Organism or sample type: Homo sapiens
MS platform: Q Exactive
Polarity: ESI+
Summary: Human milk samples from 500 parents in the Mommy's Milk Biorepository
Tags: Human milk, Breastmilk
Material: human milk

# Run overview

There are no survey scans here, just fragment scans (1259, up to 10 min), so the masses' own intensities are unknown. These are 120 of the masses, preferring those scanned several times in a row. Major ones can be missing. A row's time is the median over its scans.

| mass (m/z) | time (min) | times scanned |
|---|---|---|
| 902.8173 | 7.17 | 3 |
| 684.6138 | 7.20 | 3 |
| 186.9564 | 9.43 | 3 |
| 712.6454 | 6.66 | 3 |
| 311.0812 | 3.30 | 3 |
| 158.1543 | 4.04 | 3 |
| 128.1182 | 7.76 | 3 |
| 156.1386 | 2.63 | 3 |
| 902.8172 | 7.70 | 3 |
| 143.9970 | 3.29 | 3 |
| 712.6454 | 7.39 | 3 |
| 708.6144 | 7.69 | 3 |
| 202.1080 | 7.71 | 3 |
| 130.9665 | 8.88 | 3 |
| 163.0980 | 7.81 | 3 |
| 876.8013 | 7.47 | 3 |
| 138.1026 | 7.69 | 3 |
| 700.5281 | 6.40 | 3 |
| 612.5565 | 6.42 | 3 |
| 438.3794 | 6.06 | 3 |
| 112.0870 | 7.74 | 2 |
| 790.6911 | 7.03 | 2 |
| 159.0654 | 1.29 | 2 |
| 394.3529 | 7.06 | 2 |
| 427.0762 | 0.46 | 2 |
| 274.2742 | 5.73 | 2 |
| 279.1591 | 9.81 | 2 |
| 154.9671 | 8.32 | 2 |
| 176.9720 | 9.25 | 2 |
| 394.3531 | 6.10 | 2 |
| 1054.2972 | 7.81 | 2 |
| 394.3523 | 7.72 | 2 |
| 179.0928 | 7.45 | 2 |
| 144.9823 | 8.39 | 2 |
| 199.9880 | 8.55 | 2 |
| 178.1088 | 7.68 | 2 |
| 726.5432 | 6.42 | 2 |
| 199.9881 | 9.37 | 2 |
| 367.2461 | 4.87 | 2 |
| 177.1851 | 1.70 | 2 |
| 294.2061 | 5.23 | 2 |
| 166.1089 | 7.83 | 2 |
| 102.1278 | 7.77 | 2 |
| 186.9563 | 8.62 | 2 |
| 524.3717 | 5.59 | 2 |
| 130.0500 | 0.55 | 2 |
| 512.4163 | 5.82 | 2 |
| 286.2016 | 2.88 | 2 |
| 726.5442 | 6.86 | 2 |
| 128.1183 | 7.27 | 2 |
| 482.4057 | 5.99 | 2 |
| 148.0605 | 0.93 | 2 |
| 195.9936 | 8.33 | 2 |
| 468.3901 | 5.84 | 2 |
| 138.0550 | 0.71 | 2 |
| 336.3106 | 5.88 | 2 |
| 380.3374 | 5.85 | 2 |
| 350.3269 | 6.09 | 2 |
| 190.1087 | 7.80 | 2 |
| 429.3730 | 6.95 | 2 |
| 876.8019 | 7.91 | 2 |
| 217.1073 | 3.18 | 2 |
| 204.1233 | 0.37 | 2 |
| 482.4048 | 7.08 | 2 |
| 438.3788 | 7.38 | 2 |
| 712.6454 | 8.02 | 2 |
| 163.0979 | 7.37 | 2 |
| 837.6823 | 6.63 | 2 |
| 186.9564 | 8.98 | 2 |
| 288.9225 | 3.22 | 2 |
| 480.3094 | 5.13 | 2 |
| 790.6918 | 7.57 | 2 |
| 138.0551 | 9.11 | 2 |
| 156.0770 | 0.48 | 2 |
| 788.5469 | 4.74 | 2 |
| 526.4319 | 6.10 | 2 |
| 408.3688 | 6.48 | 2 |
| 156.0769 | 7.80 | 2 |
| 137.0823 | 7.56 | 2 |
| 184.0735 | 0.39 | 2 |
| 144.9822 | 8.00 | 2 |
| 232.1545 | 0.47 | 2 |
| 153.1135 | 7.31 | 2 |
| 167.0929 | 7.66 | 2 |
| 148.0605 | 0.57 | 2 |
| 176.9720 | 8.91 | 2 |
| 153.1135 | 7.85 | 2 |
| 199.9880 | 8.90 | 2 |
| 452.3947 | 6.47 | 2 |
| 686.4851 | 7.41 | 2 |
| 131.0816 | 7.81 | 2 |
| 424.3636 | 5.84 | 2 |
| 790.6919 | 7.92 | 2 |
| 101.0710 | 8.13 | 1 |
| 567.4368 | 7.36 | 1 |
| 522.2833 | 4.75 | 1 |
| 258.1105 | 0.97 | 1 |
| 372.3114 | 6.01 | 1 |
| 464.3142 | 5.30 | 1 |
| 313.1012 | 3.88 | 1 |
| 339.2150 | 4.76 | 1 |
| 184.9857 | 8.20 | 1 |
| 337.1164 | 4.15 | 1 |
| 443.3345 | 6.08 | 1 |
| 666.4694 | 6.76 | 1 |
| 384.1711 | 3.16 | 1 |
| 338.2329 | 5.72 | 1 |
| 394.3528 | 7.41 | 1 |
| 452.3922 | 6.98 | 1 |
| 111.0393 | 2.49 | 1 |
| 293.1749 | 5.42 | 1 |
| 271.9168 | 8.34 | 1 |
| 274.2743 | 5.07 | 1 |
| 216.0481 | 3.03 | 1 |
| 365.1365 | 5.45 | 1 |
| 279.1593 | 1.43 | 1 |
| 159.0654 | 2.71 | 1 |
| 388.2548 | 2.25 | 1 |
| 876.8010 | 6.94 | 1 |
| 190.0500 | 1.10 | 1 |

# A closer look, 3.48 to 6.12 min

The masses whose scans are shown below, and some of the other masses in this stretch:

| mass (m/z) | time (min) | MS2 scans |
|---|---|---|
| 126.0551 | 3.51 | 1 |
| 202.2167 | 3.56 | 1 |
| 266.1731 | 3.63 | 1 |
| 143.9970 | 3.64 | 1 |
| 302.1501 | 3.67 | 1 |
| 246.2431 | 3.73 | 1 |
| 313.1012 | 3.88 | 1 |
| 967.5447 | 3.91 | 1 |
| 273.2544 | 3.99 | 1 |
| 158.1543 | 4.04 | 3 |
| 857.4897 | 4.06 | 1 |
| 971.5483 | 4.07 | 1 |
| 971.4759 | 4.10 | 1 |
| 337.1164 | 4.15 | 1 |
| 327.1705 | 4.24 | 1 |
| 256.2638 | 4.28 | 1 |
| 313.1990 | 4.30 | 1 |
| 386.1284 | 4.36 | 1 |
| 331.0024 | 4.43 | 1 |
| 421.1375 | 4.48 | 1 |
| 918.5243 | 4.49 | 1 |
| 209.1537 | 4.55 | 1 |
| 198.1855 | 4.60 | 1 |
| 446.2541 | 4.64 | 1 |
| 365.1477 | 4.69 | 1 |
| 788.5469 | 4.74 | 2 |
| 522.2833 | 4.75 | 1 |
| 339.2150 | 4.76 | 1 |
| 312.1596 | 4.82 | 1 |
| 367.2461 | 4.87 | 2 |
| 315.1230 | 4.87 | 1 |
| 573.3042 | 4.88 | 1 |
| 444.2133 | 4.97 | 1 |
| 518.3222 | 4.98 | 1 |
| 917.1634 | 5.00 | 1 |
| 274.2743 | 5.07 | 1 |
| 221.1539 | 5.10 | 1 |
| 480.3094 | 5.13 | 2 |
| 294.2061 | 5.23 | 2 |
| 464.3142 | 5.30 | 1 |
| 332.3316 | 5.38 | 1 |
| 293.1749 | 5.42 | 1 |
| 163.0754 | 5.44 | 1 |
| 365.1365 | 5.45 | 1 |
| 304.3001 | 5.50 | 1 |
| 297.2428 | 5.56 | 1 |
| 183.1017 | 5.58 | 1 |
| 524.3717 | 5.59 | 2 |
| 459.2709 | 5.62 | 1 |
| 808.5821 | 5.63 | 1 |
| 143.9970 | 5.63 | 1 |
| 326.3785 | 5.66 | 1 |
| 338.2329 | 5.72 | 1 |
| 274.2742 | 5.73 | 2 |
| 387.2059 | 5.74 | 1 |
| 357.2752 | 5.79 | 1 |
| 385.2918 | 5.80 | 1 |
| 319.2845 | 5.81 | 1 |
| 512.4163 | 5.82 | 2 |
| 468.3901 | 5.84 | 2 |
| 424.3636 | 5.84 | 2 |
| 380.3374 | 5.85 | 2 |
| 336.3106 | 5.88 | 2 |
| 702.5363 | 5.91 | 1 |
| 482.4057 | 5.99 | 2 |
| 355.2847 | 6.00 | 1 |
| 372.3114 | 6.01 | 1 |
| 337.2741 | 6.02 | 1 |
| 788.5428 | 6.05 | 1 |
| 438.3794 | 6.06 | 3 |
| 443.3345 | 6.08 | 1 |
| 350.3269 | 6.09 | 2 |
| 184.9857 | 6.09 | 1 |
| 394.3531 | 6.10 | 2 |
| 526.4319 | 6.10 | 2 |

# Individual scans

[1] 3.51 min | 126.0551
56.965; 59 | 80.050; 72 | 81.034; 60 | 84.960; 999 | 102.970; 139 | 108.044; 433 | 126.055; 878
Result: C6H8NO2+; most likely C6H7NO2 as [M+H]+. No structure assigned.

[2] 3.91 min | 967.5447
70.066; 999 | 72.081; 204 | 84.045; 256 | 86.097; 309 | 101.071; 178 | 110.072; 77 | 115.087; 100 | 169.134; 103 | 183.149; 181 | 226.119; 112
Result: Low-mass fragments fit 169.134 C9H17N2O+, 115.087 C5H11N2O+, 110.072 C5H8N3+, 101.071 C4H9N2O+, 86.097 C5H12N+, 84.045 C4H6NO+, 72.081 C4H10N+, 70.066 C4H8N+. Commonly read as 86.097 (leucine or isoleucine immonium), 84.045 (glutamate or glutamine fragment), 70.066 (proline immonium), though other structures fit. No confident formula. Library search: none.

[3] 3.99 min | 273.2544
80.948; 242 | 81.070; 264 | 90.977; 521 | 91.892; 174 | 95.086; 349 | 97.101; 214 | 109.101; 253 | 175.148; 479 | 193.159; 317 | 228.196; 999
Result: Losses from the precursor: C2H7N to 228.196. Low-mass fragments fit 109.101 C8H13+, 97.101 C7H13+, 95.086 C7H11+, 81.070 C6H9+. No confident formula. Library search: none.

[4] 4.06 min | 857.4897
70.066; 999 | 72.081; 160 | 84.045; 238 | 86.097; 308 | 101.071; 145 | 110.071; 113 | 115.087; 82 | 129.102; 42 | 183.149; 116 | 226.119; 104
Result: Low-mass fragments fit 115.087 C5H11N2O+, 110.071 C5H8N3+, 101.071 C4H9N2O+, 86.097 C5H12N+, 84.045 C4H6NO+, 72.081 C4H10N+, 70.066 C4H8N+. Commonly read as 86.097 (leucine or isoleucine immonium), 84.045 (glutamate or glutamine fragment), 70.066 (proline immonium), though other structures fit. No confident formula. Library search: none.

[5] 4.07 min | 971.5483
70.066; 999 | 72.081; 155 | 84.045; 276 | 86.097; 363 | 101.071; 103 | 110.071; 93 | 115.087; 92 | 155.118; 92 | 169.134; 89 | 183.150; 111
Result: Low-mass fragments fit 169.134 C9H17N2O+, 155.118 C8H15N2O+, 115.087 C5H11N2O+, 110.071 C5H8N3+, 101.071 C4H9N2O+, 86.097 C5H12N+, 84.045 C4H6NO+, 72.081 C4H10N+, 70.066 C4H8N+. Commonly read as 86.097 (leucine or isoleucine immonium), 84.045 (glutamate or glutamine fragment), 70.066 (proline immonium), though other structures fit. No confident formula. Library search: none.

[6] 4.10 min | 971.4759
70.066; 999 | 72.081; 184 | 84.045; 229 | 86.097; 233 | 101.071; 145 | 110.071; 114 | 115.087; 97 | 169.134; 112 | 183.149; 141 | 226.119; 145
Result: Low-mass fragments fit 169.134 C9H17N2O+, 115.087 C5H11N2O+, 110.071 C5H8N3+, 101.071 C4H9N2O+, 86.097 C5H12N+, 84.045 C4H6NO+, 72.081 C4H10N+, 70.066 C4H8N+. Commonly read as 86.097 (leucine or isoleucine immonium), 84.045 (glutamate or glutamine fragment), 70.066 (proline immonium), though other structures fit. No confident formula. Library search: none.

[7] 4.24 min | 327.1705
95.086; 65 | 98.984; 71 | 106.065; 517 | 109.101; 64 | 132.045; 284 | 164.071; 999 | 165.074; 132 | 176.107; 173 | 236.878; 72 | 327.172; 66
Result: Ion formula probably C19H23N2O3+. This scan alone may not settle the call. Estimated probability 0.73.
Fragment ions: 327.172 = precursor | 176.107 = C11H14NO+ | 164.071 = C9H10NO2+ | 132.045 = C8H6NO+ | 109.101 = C8H13+ | 106.065 = C7H8N+ | 95.086 = C7H11+

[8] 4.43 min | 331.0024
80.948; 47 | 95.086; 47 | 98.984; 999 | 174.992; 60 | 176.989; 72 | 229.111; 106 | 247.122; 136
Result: Likely inorganic or metal-containing ion. This scan alone may not settle the call. Estimated probability 0.78.

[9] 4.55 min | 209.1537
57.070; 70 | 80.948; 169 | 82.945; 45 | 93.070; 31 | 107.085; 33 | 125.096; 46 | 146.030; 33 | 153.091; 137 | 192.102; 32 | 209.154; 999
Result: Ion formula probably C13H21O2+. Estimated probability 0.68.
Fragment ions: 209.154 = precursor | 153.091 = C9H13O2+ loss of C4H8 | 125.096 = C8H13O+ loss of C5H8O | 107.085 = C8H11+ | 93.070 = C7H9+ | 57.070 = C4H9+

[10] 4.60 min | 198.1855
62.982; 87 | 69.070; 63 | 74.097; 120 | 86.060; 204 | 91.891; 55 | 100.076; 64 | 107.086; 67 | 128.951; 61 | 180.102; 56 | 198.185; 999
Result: Ion formula probably C12H24NO+. Estimated probability 0.89.
Fragment ions: 198.185 = precursor | 107.086 = C8H11+ | 100.076 = C5H10NO+ loss of C7H14 | 86.060 = C4H8NO+ | 74.097 = C4H12N+ | 69.070 = C5H9+
Possible structures for C12H23NO [M+H]+ (probability): 3-ethylidene-N,N,2,4-tetramethylhexanamide, CC=C(C(C)CC)C(C)C(=O)N(C)C, p=0.10 | Azacyclotridecan-2-one, O=C1CCCCCCCCCCCN1, p=0.04 | N-octylbut-2-enamide, CC=CC(=O)NCCCCCCCC, p=0.03 | none of these, p=0.83

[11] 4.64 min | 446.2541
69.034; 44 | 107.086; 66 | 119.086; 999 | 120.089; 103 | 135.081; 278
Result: C25H36NO6+; most likely C25H32O6 as [M+NH4]+. No structure assigned. Estimated probability 0.90.
Fragment ions: 135.081 = C9H11O+ | 119.086 = C9H11+ | 107.086 = C8H11+ | 69.034 = C4H5O+
Possible structures for C25H32O6 [M+NH4]+ (probability): Cc1ccc(C2OC(C(O)CO)C3OC(c4ccc(C)c(C)c4)OC(C)C3O2)cc1C, p=0.13 | Cc1ccc(C2OC3COC(c4ccc(C(C)C)cc4)OC3C(C(O)CO)O2)cc1C, p=0.09 | Cc1ccc(C2OCC3OC(c4ccc(C(C)C)cc4)OC(C(O)CO)C3O2)cc1C, p=0.05 | none of these, p=0.73

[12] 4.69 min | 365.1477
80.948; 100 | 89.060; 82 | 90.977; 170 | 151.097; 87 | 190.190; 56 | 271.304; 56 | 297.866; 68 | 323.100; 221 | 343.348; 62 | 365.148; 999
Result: The ion is C19H22N2NaO4+. Another ion of the same compound would help confirm this.

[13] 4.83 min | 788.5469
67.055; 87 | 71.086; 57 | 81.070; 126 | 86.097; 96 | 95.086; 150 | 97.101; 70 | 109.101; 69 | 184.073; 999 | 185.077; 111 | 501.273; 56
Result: Probably PS 36:2, C42H78NO10P, as [M+H]+. Estimated probability 0.82.
Fragment ions: 184.073 = C5H15NO4P+ | 109.101 = C8H13+ | 97.101 = C7H13+ | 95.086 = C7H11+ | 86.097 = C5H12N+ | 81.070 = C6H9+ | 71.086 = C5H11+ | 67.055 = C5H7+

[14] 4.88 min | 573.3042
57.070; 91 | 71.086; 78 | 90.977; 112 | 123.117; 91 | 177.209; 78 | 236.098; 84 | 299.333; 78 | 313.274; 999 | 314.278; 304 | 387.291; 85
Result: Probably LPI 16:0, C25H49O12P, as [M+H]+. This scan alone may not settle the call. Estimated probability 0.71.
Fragment ions: 313.274 = C19H37O3+ | 123.117 = C9H15+ | 71.086 = C5H11+ | 57.070 = C4H9+

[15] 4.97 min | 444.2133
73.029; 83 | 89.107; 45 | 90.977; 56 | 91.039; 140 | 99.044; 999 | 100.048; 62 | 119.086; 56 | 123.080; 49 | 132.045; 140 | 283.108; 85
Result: Tentative formulas, best first: C23H30N3O6+ 0.75. Top candidate: [M+H]+ of C23H29N3O6. Assuming C23H30N3O6+: fragments: 283.108 C16H15N2O3+, 132.045 C8H6NO+, 123.080 C8H11O+, 119.086 C9H11+, 99.044 C5H7O2+, 91.039 C3H7O3+, 89.107 C4H13N2+, 73.029 C3H5O2+. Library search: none.

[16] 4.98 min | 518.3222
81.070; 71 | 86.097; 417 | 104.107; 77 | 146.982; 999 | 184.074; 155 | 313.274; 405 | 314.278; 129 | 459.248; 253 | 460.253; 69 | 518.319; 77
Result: Probably LPC 16:0, C24H50NO7P, as [M+Na]+. Estimated probability 0.70.
Fragment ions: 518.319 = precursor | 459.248 = C21H41NaO7P+ loss of C3H9N | 313.274 = C19H37O3+ | 146.982 = C2H5NaO4P+ | 104.107 = C5H14NO+ | 86.097 = C5H12N+ | 81.070 = C6H9+

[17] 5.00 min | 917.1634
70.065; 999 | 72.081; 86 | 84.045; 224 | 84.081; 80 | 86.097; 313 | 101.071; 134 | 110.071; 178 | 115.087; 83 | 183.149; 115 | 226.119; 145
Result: Low-mass fragments fit 115.087 C5H11N2O+, 110.071 C5H8N3+, 101.071 C4H9N2O+, 86.097 C5H12N+, 84.081 C5H10N+, 84.045 C4H6NO+, 72.081 C4H10N+, 70.065 C4H8N+. Commonly read as 110.071 (histidine immonium), 86.097 (leucine or isoleucine immonium), 84.045 (glutamate or glutamine fragment), though other structures fit. No confident formula. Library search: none.

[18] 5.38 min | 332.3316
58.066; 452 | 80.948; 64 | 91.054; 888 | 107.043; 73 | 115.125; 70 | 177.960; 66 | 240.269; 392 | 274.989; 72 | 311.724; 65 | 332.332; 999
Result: The ion is C23H42N+. Estimated probability 0.98. Likely class: Benzene and substituted derivatives. This scan alone may not settle the call.
Fragment ions: 332.332 = precursor | 240.269 = C16H34N+ loss of C7H8 | 91.054 = C7H7+ | 58.066 = C3H8N+

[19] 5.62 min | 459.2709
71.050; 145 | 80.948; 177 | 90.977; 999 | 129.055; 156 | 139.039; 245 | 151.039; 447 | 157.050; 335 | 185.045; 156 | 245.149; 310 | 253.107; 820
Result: Low-mass fragments fit 157.050 C7H9O4+, 139.039 C7H7O3+, 129.055 C6H9O3+, 71.050 C4H7O+. No confident formula. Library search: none.

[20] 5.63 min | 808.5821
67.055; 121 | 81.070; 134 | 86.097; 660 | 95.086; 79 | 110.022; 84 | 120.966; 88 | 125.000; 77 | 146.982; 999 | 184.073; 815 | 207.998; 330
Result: Ion formula probably C44H84NNaO8P+. Estimated probability 0.52.
Fragment ions: 207.998 = C3H8NNaO6P+ | 146.982 = C2H5NaO4P+ | 110.022 = C3H5NNaO2+ | 95.086 = C7H11+ | 86.097 = C5H12N+ | 81.070 = C6H9+ | 67.055 = C5H7+

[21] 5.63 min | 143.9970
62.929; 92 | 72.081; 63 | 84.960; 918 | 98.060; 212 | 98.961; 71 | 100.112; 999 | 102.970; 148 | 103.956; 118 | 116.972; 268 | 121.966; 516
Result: Likely inorganic or metal-containing ion. Estimated probability 0.80.

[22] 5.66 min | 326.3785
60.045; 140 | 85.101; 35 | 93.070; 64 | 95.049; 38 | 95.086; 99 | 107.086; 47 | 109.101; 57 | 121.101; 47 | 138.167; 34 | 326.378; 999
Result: The ion is C22H48N+. This scan alone may not settle the call.

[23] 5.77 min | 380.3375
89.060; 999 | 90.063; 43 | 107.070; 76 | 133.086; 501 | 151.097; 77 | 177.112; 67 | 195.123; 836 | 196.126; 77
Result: [M+NH4]+ of C20H42O5; a weak lead is 3,6,9,12-Tetraoxatetracosan-1-ol, CCCCCCCCCCCCOCCOCCOCCOCCO or something close to it. Estimated probability 0.69.
Fragment ions: 195.123 = C8H19O5+ | 151.097 = C6H15O4+ | 107.070 = C4H11O3+

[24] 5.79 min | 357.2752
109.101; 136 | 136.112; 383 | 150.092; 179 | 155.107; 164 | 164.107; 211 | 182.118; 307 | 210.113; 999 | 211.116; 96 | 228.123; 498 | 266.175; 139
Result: C19H37N2O4+; most likely C19H33NO4 as [M+NH4]+. No structure assigned. Estimated probability 0.97.
Fragment ions: 228.123 = C11H18NO4+ | 182.118 = C10H16NO2+ | 164.107 = C10H14NO+ | 155.107 = C9H15O2+ | 150.092 = C9H12NO+ | 136.112 = C9H14N+ | 109.101 = C8H13+

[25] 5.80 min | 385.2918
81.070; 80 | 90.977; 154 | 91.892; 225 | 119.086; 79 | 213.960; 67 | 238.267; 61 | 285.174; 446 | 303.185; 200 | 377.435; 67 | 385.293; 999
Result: Appears at about the same time as scan 23, and together they fit one molecule, C20H42O5, as [M+NH4]+ there and [M+Na]+ here. The ion is then C20H42NaO5+.

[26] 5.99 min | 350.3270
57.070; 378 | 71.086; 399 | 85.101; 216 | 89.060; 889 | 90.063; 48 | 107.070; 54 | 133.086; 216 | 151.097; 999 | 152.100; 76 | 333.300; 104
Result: [M+NH4]+ of C19H40O4; a weak lead is 2-[2-(2-tridecoxyethoxy)ethoxy]ethanol, CCCCCCCCCCCCCOCCOCCOCCO or something close to it. Estimated probability 0.59. Likely class: Organooxygen compounds.
Fragment ions: 333.300 = C19H41O4+ loss of NH3 | 151.097 = C6H15O4+ | 107.070 = C4H11O3+ | 85.101 = C6H13+ | 71.086 = C5H11+ | 57.070 = C4H9+

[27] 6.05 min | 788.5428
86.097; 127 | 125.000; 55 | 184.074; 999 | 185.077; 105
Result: Probably PS 36:2, C42H78NO10P, as [M+H]+. Estimated probability 0.86.
Fragment ions: 184.074 = C5H15NO4P+ | 125.000 = C2H6O4P+ | 86.097 = C5H12N+

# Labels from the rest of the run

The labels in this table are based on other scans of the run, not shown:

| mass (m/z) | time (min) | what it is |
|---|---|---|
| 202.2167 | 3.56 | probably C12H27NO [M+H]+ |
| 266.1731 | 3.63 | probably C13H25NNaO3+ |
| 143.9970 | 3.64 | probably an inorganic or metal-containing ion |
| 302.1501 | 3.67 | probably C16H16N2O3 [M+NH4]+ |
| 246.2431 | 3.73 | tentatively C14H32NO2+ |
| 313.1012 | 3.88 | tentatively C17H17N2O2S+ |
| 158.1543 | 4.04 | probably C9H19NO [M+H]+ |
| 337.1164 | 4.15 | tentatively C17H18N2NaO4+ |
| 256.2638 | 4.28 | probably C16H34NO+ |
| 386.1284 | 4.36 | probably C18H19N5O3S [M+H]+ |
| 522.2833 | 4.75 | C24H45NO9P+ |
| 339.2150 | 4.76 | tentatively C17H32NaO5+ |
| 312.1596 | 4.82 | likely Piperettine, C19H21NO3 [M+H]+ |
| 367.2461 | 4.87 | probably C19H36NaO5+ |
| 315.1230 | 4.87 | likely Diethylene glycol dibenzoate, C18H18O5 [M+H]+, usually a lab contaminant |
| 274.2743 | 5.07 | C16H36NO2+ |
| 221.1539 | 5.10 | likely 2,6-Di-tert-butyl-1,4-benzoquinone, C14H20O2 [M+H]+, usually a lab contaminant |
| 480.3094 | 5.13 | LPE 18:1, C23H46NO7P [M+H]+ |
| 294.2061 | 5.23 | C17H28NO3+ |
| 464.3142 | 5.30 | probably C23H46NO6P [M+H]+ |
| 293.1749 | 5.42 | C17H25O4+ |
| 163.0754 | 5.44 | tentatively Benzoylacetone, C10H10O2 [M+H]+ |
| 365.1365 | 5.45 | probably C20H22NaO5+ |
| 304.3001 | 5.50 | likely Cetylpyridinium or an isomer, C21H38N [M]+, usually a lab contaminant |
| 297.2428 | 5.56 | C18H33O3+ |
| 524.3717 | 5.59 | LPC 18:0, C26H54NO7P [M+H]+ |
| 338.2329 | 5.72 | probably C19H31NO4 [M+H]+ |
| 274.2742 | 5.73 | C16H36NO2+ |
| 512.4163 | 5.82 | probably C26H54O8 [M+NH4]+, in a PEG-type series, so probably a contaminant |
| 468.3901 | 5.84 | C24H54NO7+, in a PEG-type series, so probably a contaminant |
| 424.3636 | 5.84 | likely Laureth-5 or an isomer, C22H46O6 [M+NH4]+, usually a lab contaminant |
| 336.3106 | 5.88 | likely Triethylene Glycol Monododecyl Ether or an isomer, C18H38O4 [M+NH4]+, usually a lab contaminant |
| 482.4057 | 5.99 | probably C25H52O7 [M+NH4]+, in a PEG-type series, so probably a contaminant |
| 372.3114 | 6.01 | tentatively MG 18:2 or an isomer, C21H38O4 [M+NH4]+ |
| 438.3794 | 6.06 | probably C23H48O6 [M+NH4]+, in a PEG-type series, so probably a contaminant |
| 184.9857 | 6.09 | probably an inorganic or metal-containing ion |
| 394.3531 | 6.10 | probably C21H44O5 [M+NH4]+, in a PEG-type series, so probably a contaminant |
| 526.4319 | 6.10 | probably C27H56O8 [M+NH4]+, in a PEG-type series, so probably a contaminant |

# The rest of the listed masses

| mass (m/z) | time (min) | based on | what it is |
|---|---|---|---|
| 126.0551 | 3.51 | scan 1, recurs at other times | probably C6H7NO2 [M+H]+ (perhaps background, or a peak's tail) |
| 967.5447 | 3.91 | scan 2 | unknown |
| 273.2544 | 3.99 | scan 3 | unknown |
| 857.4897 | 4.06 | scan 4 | unknown |
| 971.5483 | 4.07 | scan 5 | unknown |
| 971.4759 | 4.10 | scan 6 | unknown |
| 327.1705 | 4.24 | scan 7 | tentatively C19H23N2O3+ |
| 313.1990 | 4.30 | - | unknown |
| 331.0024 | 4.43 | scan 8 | probably an inorganic or metal-containing ion |
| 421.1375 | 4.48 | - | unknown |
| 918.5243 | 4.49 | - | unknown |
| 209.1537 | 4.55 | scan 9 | tentatively C13H21O2+ |
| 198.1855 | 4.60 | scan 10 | tentatively C12H24NO+ |
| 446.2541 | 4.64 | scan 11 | probably C25H32O6 [M+NH4]+ |
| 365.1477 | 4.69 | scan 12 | probably C19H22N2NaO4+ |
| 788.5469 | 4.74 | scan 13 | likely PS 36:2, C42H78NO10P [M+H]+ |
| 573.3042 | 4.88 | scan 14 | likely LPI 16:0, C25H49O12P [M+H]+ |
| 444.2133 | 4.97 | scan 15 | unknown |
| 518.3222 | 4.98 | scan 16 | likely LPC 16:0, C24H50NO7P [M+Na]+ |
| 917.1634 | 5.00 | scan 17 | unknown |
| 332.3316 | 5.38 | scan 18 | probably C23H42N+ |
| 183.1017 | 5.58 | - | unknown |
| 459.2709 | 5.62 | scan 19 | unknown |
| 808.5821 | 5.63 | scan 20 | tentatively C44H84NNaO8P+ |
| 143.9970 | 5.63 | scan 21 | probably an inorganic or metal-containing ion |
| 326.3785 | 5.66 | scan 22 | probably C22H48N+ |
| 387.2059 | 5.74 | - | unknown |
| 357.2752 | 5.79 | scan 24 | probably C19H33NO4 [M+NH4]+ |
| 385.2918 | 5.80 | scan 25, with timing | probably [M+Na]+ of the molecule that gives 380.3374 (tentatively 3,6,9,12-Tetraoxatetracosan-1-ol or an isomer), usually a lab contaminant |
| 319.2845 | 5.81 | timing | probably [M+H]+ of the molecule that gives 336.3106 (likely Triethylene Glycol Monododecyl Ether or an isomer), usually a lab contaminant |
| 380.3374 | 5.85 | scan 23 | tentatively 3,6,9,12-Tetraoxatetracosan-1-ol or an isomer, C20H42O5 [M+NH4]+, usually a lab contaminant |
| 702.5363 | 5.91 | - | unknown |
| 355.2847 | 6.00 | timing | probably [M+H]+ of the molecule that gives 372.3114 (tentatively MG 18:2 or an isomer) |
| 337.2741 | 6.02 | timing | probably [M+H-H2O]+ of the molecule that gives 372.3114 (tentatively MG 18:2 or an isomer) |
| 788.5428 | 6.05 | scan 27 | likely PS 36:2, C42H78NO10P [M+H]+ |
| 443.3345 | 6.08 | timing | probably [M+Na]+ of the molecule that gives 438.3794 (C23H48O6), in a PEG-type series, so probably a contaminant |
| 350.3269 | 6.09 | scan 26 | tentatively 2-[2-(2-tridecoxyethoxy)ethoxy]ethanol or an isomer, C19H40O4 [M+NH4]+, usually a lab contaminant |

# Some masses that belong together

- At 5.85 min, 2 masses probably come from one molecule, tentatively 3,6,9,12-Tetraoxatetracosan-1-ol or an isomer (C20H42O5), usually a lab contaminant: 380.3374 [M+NH4]+ and 385.2918 [M+Na]+.
- At 5.88 min, 2 masses probably come from one molecule, likely Triethylene Glycol Monododecyl Ether or an isomer (C18H38O4), usually a lab contaminant: 336.3106 [M+NH4]+ and 319.2845 [M+H]+.
- At 6.01 min, 3 masses probably come from one molecule, tentatively MG 18:2 or an isomer (C21H38O4): 372.3114 [M+NH4]+, 355.2847 [M+H]+ and 337.2741 [M+H-H2O]+.
- At 6.06 min, 2 masses probably come from one molecule, C23H48O6, in a PEG-type series, so probably a contaminant: 438.3794 [M+NH4]+ and 443.3345 [M+Na]+.